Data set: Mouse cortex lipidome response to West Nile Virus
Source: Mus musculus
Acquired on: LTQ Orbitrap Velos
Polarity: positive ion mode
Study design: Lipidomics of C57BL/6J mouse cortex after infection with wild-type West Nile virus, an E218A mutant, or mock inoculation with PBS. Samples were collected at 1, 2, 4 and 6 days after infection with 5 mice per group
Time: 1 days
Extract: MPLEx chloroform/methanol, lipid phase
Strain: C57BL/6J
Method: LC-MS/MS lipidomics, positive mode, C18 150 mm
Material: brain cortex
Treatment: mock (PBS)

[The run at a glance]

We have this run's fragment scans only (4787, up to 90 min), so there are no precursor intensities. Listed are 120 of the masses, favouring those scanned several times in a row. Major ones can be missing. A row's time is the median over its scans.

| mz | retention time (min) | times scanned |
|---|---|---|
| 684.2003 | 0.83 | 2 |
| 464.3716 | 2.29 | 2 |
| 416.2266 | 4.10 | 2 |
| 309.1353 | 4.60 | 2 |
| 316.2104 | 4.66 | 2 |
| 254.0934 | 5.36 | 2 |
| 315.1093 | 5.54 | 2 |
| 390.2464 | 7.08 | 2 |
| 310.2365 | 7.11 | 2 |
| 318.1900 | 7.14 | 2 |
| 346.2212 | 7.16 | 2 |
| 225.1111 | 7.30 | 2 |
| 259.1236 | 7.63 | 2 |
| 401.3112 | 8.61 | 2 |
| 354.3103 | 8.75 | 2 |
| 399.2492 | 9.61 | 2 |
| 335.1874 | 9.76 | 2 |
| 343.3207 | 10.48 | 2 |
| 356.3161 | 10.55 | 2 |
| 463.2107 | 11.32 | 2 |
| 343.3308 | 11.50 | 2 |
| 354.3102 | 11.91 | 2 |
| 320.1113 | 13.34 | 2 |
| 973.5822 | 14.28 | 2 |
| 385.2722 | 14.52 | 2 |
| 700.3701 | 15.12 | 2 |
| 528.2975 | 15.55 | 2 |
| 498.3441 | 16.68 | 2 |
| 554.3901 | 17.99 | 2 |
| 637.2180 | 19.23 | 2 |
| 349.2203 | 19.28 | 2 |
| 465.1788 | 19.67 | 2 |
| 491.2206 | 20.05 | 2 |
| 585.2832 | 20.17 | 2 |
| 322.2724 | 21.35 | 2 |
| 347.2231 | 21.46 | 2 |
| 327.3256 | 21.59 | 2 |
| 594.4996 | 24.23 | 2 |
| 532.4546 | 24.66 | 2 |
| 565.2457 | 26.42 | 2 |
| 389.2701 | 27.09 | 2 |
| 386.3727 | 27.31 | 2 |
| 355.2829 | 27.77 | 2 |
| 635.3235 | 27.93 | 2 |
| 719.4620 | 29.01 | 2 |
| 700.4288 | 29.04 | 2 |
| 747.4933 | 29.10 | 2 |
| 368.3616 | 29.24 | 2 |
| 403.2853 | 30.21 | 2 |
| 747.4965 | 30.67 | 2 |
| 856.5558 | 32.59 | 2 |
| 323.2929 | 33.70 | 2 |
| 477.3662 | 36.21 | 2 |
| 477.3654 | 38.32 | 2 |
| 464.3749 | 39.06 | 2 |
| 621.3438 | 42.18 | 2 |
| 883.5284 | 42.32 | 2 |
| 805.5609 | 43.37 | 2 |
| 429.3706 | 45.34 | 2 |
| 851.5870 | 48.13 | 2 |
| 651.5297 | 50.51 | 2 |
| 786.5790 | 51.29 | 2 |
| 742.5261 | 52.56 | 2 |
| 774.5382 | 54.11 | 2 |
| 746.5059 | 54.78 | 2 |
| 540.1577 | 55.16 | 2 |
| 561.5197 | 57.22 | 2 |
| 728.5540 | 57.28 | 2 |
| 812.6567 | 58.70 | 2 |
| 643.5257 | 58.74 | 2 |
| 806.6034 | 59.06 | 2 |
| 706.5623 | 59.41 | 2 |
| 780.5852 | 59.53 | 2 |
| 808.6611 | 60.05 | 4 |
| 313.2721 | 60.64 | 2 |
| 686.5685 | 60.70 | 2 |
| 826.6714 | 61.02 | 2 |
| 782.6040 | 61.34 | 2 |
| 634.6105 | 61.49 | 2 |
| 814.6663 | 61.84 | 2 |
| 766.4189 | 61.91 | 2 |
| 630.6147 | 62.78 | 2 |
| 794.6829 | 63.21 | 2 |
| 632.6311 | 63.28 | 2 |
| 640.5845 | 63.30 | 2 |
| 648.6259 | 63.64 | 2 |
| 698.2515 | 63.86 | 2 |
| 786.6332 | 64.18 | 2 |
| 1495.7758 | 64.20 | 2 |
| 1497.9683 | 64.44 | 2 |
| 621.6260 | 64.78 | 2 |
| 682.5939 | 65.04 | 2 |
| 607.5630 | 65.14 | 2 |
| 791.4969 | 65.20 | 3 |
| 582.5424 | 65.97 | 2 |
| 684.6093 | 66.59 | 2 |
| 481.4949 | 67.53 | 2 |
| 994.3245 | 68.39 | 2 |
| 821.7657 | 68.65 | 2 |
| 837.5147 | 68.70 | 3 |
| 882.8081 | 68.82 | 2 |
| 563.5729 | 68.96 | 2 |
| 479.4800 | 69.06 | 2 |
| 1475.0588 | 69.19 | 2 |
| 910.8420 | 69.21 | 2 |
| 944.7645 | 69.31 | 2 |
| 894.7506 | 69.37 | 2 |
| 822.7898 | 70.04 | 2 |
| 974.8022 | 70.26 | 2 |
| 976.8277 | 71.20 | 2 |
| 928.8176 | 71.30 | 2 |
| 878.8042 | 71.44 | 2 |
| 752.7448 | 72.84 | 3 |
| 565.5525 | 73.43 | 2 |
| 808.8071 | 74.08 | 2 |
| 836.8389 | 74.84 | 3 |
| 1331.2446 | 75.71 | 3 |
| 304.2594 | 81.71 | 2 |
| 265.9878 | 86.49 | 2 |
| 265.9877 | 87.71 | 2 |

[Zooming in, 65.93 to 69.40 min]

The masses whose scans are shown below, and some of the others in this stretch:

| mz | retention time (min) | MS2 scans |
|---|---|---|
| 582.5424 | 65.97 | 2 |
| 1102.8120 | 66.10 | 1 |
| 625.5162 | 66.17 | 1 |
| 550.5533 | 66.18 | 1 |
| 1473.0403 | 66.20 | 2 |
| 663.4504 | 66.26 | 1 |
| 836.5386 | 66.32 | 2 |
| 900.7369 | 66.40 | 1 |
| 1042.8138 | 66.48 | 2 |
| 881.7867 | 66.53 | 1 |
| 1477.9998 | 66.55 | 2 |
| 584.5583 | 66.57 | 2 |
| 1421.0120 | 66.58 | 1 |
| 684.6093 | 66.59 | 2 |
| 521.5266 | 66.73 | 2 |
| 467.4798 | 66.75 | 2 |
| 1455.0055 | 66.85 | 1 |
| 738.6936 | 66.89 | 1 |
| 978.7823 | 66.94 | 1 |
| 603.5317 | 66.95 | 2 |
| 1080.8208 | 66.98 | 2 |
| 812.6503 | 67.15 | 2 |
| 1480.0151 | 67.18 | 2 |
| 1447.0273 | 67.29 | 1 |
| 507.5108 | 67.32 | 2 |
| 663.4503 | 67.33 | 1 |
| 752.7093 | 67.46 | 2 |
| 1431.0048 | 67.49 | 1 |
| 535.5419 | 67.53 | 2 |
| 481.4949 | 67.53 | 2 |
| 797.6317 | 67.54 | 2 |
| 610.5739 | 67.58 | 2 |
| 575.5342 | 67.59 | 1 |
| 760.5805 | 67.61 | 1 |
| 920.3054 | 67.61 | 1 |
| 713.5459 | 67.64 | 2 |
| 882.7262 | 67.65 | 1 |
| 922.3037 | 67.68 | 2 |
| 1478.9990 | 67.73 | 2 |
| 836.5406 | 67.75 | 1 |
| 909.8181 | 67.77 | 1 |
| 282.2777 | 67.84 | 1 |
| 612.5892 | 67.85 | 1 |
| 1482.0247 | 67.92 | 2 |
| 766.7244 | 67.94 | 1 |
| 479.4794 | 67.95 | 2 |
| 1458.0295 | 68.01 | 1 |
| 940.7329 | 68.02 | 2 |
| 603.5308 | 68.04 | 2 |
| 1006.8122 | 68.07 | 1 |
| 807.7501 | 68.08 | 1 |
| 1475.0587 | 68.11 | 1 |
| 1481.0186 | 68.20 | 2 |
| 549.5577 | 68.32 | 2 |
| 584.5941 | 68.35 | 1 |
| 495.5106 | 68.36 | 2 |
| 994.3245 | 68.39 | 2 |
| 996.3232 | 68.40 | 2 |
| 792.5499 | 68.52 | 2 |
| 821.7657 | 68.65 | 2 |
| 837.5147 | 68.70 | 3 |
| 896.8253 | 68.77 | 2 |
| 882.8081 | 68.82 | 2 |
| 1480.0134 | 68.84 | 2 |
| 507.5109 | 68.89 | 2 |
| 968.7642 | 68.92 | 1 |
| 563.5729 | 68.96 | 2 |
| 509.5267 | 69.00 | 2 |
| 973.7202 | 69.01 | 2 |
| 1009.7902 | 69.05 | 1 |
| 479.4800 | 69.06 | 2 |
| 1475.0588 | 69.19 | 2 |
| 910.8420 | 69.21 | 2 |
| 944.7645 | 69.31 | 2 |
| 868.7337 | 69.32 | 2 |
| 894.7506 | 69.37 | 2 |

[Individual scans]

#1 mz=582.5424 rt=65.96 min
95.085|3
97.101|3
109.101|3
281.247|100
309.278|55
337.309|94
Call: Composition C36H72NO4+; not identified further. Confidence 0.99.
Peak formulas, by exact mass: 281.247 C18H33O2+ | 309.278 C20H37O2+ | 337.309 C22H41O2+

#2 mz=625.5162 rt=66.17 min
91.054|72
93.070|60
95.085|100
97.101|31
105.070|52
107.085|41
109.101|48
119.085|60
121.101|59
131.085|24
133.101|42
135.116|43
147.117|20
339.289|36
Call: Ion C41H69O4+, likely [M+H-H2O]+ of C41H70O5; structure open. Confidence 0.97.
Peak formulas, by exact mass: 91.054 C7H7+ | 93.070 C7H9+ | 95.085 C7H11+ | 97.101 C7H13+ | 105.070 C8H9+ | 107.085 C8H11+ | 109.101 C8H13+ | 119.085 C9H11+ | 121.101 C9H13+ | 131.085 C10H11+ | 133.101 C10H13+ | 135.116 C10H15+ | 147.117 C11H15+ | 339.289 C21H39O3+

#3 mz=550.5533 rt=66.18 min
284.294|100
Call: Composition C36H72NO2+; not identified further. Confidence 1.00.
Peak formulas, by exact mass: 284.294 C18H38NO+

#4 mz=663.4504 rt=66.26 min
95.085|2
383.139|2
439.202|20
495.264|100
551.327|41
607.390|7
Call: [M+H]+ of Tris(2,4-di-tert-butylphenyl)phosphate (C42H63O4P); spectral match. CC(C)(C)c1ccc(OP(=O)(Oc2ccc(C(C)(C)C)cc2C(C)(C)C)Oc2ccc(C(C)(C)C)cc2C(C)(C)C)c(C(C)(C)C)c1 No standard was run, so an isomer is possible.
Peak formulas, by exact mass: 383.139 C22H24O4P+ | 439.202 C26H32O4P+ | 495.264 C30H40O4P+ | 551.327 C34H48O4P+ | 607.390 C38H56O4P+ loss of C4H8

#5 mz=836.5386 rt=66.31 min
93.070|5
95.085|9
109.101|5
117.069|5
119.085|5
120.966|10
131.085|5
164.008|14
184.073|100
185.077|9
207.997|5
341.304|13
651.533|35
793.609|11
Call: [M+H]+ of PS 40:6, C46H78NO10P (rule-based lipid annotation). Sum composition; the individual chains are not resolved.
Peak formulas, by exact mass: 93.070 C7H9+ | 95.085 C7H11+ | 109.101 C8H13+ | 117.069 C9H9+ | 119.085 C9H11+ | 131.085 C10H11+ | 341.304 C21H41O3+

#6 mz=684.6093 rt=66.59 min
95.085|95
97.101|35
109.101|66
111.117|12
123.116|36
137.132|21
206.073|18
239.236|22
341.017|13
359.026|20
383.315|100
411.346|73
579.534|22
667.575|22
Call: Ion C41H82NO6+, likely [M+NH4]+ of C41H78O6; structure open. Confidence 0.98.
Peak formulas, by exact mass: 95.085 C7H11+ | 97.101 C7H13+ | 109.101 C8H13+ | 111.117 C8H15+ | 123.116 C9H15+ | 137.132 C10H17+ | 239.236 C16H31O+ | 383.315 C23H43O4+ | 411.346 C25H47O4+ | 579.534 C37H71O4+

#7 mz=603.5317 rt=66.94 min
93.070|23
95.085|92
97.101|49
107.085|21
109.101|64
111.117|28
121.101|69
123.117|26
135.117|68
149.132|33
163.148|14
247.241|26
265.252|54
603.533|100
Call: Ion C39H71O4+, likely [M+H-H2O]+ of C39H72O5; structure open. Confidence 0.96.
Peak formulas, by exact mass: 93.070 C7H9+ | 95.085 C7H11+ | 97.101 C7H13+ | 107.085 C8H11+ | 109.101 C8H13+ | 111.117 C8H15+ | 121.101 C9H13+ | 123.117 C9H15+ | 135.117 C10H15+ | 149.132 C11H17+ | 163.148 C12H19+ | 247.241 C18H31+ | 265.252 C18H33O+ | 603.533 C39H71O4+ precursor

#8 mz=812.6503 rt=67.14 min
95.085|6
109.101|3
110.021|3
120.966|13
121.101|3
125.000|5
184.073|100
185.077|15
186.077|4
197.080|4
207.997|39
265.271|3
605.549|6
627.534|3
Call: Precursor ion composition C47H91NO7P+; no structure assigned.
Peak formulas, by exact mass: 95.085 C7H11+ | 125.000 C2H6O4P+ | 184.073 C5H15NO4P+ | 197.080 C10H13O4+ | 605.549 C39H73O4+

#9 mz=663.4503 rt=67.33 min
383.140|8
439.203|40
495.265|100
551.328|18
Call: Tris(2,4-di-tert-butylphenyl)phosphate, C42H63O4P, [M+H]+, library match (level 2). SMILES CC(C)(C)c1ccc(OP(=O)(Oc2ccc(C(C)(C)C)cc2C(C)(C)C)Oc2ccc(C(C)(C)C)cc2C(C)(C)C)c(C(C)(C)C)c1.
Peak formulas, by exact mass: 383.140 C22H24O4P+ | 439.203 C26H32O4P+ | 495.265 C30H40O4P+ | 551.328 C34H48O4P+

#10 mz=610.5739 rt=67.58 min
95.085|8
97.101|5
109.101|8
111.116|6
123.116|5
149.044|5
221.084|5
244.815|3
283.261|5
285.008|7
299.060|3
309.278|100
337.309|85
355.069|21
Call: Tentative composition C38H76NO4+. Confidence 0.66.
Peak formulas, by exact mass: 95.085 C7H11+ | 97.101 C7H13+ | 109.101 C8H13+ | 111.116 C8H15+ | 123.116 C9H15+ | 309.278 C20H37O2+ | 337.309 C22H41O2+

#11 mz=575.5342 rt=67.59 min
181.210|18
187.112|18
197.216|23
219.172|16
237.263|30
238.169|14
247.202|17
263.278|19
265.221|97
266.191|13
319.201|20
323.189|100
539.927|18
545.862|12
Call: Tentative composition C36H72NaO3+. This ion alone may not settle the call.

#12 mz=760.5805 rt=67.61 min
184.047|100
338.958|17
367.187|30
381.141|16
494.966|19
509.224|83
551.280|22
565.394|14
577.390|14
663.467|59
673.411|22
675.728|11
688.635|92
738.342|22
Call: Composition C42H83NO8P+; not identified further. A better scan would help confirm this.

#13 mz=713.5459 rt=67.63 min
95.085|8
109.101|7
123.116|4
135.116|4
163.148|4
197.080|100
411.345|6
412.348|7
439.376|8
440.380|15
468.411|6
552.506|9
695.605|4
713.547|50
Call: Small ions: 109.101 C8H13+, 95.085 C7H11+. Formula: undetermined. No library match.

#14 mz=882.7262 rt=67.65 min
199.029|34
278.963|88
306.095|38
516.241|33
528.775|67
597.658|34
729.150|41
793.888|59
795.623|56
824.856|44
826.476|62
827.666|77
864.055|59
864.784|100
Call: Composition C59H96NO4+; not identified further. A better scan would help confirm this.

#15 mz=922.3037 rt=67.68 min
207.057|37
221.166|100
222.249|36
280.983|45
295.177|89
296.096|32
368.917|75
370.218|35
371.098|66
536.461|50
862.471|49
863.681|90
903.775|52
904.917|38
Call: Reads as siloxane background ion. A better scan would help confirm this. Confidence 0.93.

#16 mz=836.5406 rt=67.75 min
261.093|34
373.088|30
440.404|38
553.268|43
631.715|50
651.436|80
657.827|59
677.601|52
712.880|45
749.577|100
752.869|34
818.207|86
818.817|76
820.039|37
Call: Tentative composition C46H79NO10P+.

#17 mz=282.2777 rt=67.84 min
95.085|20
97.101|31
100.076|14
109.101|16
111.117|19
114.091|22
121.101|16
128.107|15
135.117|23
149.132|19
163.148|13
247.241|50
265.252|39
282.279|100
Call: A weak lead: FA 18:1 amide, C18H35NO, [M+H]+. Confidence 0.53.
Peak formulas, by exact mass: 95.085 C7H11+ | 97.101 C7H13+ | 100.076 C5H10NO+ | 109.101 C8H13+ | 111.117 C8H15+ | 114.091 C6H12NO+ | 121.101 C9H13+ | 128.107 C7H14NO+ | 135.117 C10H15+ | 149.132 C11H17+ | 247.241 C18H31+ loss of H2O + NH3 | 265.252 C18H33O+ loss of NH3 | 282.279 C18H36NO+ precursor

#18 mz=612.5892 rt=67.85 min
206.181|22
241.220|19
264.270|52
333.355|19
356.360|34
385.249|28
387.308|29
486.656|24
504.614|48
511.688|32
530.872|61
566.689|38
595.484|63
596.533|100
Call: Tentative composition C38H78NO4+. Some main peaks are unassigned, so the spectrum may be mixed.

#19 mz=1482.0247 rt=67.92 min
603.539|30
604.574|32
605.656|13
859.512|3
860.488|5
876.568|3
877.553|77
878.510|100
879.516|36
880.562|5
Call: Tentative composition C81H150NaO17P2+. The selected precursor is its M+2 isotope peak.

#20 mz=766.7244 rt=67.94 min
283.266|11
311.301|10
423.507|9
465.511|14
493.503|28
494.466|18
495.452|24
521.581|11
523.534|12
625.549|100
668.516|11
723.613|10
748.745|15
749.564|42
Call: Tentative composition C48H96NO5+. Some main peaks are unassigned, so the spectrum may be mixed.

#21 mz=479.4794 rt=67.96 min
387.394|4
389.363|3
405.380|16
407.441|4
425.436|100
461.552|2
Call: Tentative composition C32H63O2+. A better scan would help confirm this. Confidence 0.78.
Peak formulas, by exact mass: 425.436 C28H57O2+ loss of C4H6

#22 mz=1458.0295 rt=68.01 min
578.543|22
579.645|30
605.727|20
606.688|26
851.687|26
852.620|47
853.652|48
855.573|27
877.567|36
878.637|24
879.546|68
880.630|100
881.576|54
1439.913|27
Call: Tentative composition C81H151O17P2+. This ion alone may not settle the call. Some main peaks are unassigned, so the spectrum may be mixed.

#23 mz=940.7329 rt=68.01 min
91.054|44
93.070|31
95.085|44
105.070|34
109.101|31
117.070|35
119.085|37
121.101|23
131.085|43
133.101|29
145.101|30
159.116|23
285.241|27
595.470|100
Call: Level 3: TG 58:12 | C61H94O6 | [M+NH4]+. Only the total of carbons and double bonds is known.
Peak formulas, by exact mass: 91.054 C7H7+ | 93.070 C7H9+ | 95.085 C7H11+ | 105.070 C8H9+ | 109.101 C8H13+ | 117.070 C9H9+ | 119.085 C9H11+ | 121.101 C9H13+ | 131.085 C10H11+ | 133.101 C10H13+ | 145.101 C11H13+ | 159.116 C12H15+ | 285.241 C17H33O3+ | 595.470 C39H63O4+

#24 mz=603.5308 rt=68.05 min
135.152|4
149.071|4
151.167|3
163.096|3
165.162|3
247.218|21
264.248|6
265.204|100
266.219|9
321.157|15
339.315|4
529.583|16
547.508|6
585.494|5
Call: Composition C39H71O4+; not identified further. A better scan would help confirm this.

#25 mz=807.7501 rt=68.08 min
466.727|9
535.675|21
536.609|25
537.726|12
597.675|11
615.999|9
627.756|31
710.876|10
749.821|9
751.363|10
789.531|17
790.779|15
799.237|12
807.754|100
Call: Tentative composition C50H99N2O5+. This ion alone may not settle the call.

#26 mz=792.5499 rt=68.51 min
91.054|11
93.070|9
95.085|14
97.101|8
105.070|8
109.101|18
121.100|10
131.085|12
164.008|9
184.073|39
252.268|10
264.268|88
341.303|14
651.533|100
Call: Composition C45H79NO8P+; not identified further. Confidence 1.00.
Peak formulas, by exact mass: 91.054 C7H7+ | 93.070 C7H9+ | 95.085 C7H11+ | 97.101 C7H13+ | 105.070 C8H9+ | 109.101 C8H13+ | 121.100 C9H13+ | 131.085 C10H11+ | 184.073 C5H15NO4P+ | 252.268 C17H34N+ | 264.268 C18H34N+ | 341.303 C21H41O3+ | 651.533 C43H71O4+

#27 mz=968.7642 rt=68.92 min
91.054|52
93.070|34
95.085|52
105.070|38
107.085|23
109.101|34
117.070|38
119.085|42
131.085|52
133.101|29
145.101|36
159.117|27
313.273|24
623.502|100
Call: triacylglycerol; TG 60:12; C63H98O6; [M+NH4]+. Sum composition; the individual chains are not resolved.
Peak formulas, by exact mass: 91.054 C7H7+ | 93.070 C7H9+ | 95.085 C7H11+ | 105.070 C8H9+ | 107.085 C8H11+ | 109.101 C8H13+ | 117.070 C9H9+ | 119.085 C9H11+ | 131.085 C10H11+ | 133.101 C10H13+ | 145.101 C11H13+ | 159.117 C12H15+ | 313.273 C19H37O3+ | 623.502 C41H67O4+

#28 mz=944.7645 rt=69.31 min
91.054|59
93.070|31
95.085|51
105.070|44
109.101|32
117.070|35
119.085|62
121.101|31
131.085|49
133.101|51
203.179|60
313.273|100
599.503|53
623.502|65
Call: Level 3: TG 58:10 | C61H98O6 | [M+NH4]+.
Peak formulas, by exact mass: 91.054 C7H7+ | 93.070 C7H9+ | 95.085 C7H11+ | 105.070 C8H9+ | 109.101 C8H13+ | 117.070 C9H9+ | 119.085 C9H11+ | 121.101 C9H13+ | 131.085 C10H11+ | 133.101 C10H13+ | 203.179 C15H23+ | 313.273 C19H37O3+ | 599.503 C39H67O4+ | 623.502 C41H67O4+

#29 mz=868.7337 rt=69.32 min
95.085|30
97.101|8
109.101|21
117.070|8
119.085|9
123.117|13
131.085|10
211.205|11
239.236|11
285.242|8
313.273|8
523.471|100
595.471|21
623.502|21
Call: triacylglycerol; TG 52:6; C55H94O6; [M+NH4]+. Sum composition; the individual chains are not resolved.
Peak formulas, by exact mass: 95.085 C7H11+ | 97.101 C7H13+ | 109.101 C8H13+ | 117.070 C9H9+ | 119.085 C9H11+ | 123.117 C9H15+ | 131.085 C10H11+ | 211.205 C14H27O+ | 239.236 C16H31O+ | 285.242 C17H33O3+ | 313.273 C19H37O3+ | 523.471 C33H63O4+ | 595.471 C39H63O4+ | 623.502 C41H67O4+

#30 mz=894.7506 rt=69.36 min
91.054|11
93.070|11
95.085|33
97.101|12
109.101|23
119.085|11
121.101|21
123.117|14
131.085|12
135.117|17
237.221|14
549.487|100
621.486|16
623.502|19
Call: Lipid: TG 54:7 (C57H96O6, [M+NH4]+).
Peak formulas, by exact mass: 91.054 C7H7+ | 93.070 C7H9+ | 95.085 C7H11+ | 97.101 C7H13+ | 109.101 C8H13+ | 119.085 C9H11+ | 121.101 C9H13+ | 123.117 C9H15+ | 131.085 C10H11+ | 135.117 C10H15+ | 237.221 C16H29O+ | 549.487 C35H65O4+ | 621.486 C41H65O4+ | 623.502 C41H67O4+

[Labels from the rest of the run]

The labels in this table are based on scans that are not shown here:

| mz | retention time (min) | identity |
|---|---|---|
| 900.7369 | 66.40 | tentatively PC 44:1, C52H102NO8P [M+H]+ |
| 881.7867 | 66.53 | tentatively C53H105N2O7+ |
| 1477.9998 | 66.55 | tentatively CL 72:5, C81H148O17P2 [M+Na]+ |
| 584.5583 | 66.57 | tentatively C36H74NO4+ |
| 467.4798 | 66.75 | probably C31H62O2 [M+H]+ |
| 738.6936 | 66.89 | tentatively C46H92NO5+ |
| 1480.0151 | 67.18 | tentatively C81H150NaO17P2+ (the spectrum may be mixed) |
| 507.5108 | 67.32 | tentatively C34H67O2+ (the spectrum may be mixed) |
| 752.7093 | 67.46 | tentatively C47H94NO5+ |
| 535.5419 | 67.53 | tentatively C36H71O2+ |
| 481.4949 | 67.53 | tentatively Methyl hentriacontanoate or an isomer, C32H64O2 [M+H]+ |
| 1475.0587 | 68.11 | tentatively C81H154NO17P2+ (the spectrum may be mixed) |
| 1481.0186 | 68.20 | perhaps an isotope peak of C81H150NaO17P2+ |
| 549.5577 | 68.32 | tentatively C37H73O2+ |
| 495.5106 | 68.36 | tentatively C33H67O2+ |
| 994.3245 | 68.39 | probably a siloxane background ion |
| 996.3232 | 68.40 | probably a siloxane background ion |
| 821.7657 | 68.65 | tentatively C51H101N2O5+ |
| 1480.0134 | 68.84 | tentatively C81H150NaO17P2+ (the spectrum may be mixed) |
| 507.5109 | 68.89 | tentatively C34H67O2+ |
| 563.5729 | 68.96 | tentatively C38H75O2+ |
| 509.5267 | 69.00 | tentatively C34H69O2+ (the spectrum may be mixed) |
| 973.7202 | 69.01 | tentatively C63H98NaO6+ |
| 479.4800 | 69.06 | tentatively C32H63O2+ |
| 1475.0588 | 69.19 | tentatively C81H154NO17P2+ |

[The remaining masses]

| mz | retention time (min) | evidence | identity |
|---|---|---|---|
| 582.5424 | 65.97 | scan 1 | C36H72NO4+ |
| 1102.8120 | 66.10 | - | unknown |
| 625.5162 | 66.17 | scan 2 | probably C41H70O5 [M+H-H2O]+ |
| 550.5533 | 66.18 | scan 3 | C36H72NO2+ |
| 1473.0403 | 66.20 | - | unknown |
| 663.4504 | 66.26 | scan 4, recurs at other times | putatively Tris(2,4-di-tert-butylphenyl)phosphate, C42H63O4P [M+H]+, usually a lab contaminant (perhaps background, or a peak's tail) |
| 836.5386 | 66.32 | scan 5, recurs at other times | PS 40:6, C46H78NO10P [M+H]+ (perhaps background, or a peak's tail) |
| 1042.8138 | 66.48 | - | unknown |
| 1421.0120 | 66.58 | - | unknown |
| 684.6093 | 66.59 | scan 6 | probably C41H78O6 [M+NH4]+ |
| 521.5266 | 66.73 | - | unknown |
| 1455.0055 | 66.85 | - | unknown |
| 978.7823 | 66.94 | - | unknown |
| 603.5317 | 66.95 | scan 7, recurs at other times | probably C39H72O5 [M+H-H2O]+ (perhaps background, or a peak's tail) |
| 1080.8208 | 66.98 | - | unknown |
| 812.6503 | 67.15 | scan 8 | C47H91NO7P+ |
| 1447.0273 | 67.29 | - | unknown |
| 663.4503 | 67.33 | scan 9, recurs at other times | putatively Tris(2,4-di-tert-butylphenyl)phosphate, C42H63O4P [M+H]+, usually a lab contaminant (perhaps background, or a peak's tail) |
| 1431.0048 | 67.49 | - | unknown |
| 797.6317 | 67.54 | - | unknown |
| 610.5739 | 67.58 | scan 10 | tentatively C38H76NO4+ |
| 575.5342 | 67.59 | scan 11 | tentatively C36H72NaO3+ |
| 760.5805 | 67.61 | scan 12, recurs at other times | probably C42H83NO8P+ (perhaps background, or a peak's tail) |
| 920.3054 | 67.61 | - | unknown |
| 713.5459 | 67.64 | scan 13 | unknown |
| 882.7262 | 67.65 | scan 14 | probably C59H96NO4+ |
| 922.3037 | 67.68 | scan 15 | probably a siloxane background ion |
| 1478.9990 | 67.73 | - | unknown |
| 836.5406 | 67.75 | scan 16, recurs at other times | tentatively C46H79NO10P+ (perhaps background, or a peak's tail) |
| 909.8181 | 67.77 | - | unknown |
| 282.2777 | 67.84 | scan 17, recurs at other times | tentatively FA 18:1 amide, C18H35NO [M+H]+, usually a lab contaminant (perhaps background, or a peak's tail) |
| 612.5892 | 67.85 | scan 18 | tentatively C38H78NO4+ (the spectrum may be mixed) |
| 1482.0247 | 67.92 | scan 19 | perhaps an isotope peak of C81H150NaO17P2+ |
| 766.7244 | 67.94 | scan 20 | tentatively C48H96NO5+ (the spectrum may be mixed) |
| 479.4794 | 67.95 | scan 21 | tentatively C32H63O2+ |
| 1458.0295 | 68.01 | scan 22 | tentatively C81H151O17P2+ (the spectrum may be mixed) |
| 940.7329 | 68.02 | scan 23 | TG 58:12, C61H94O6 [M+NH4]+ |
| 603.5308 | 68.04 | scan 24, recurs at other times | probably C39H71O4+ (perhaps background, or a peak's tail) |
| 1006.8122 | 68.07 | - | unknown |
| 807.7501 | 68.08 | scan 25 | tentatively C50H99N2O5+ |
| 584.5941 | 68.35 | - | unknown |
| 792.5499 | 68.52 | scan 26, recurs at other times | C45H79NO8P+ (perhaps background, or a peak's tail) |
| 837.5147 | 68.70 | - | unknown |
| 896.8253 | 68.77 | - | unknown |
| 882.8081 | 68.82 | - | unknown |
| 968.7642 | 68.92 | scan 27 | TG 60:12, C63H98O6 [M+NH4]+ |
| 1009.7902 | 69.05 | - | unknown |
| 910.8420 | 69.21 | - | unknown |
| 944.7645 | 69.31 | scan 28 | TG 58:10, C61H98O6 [M+NH4]+ |
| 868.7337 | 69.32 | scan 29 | TG 52:6, C55H94O6 [M+NH4]+ |
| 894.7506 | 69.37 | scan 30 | TG 54:7, C57H96O6 [M+NH4]+ |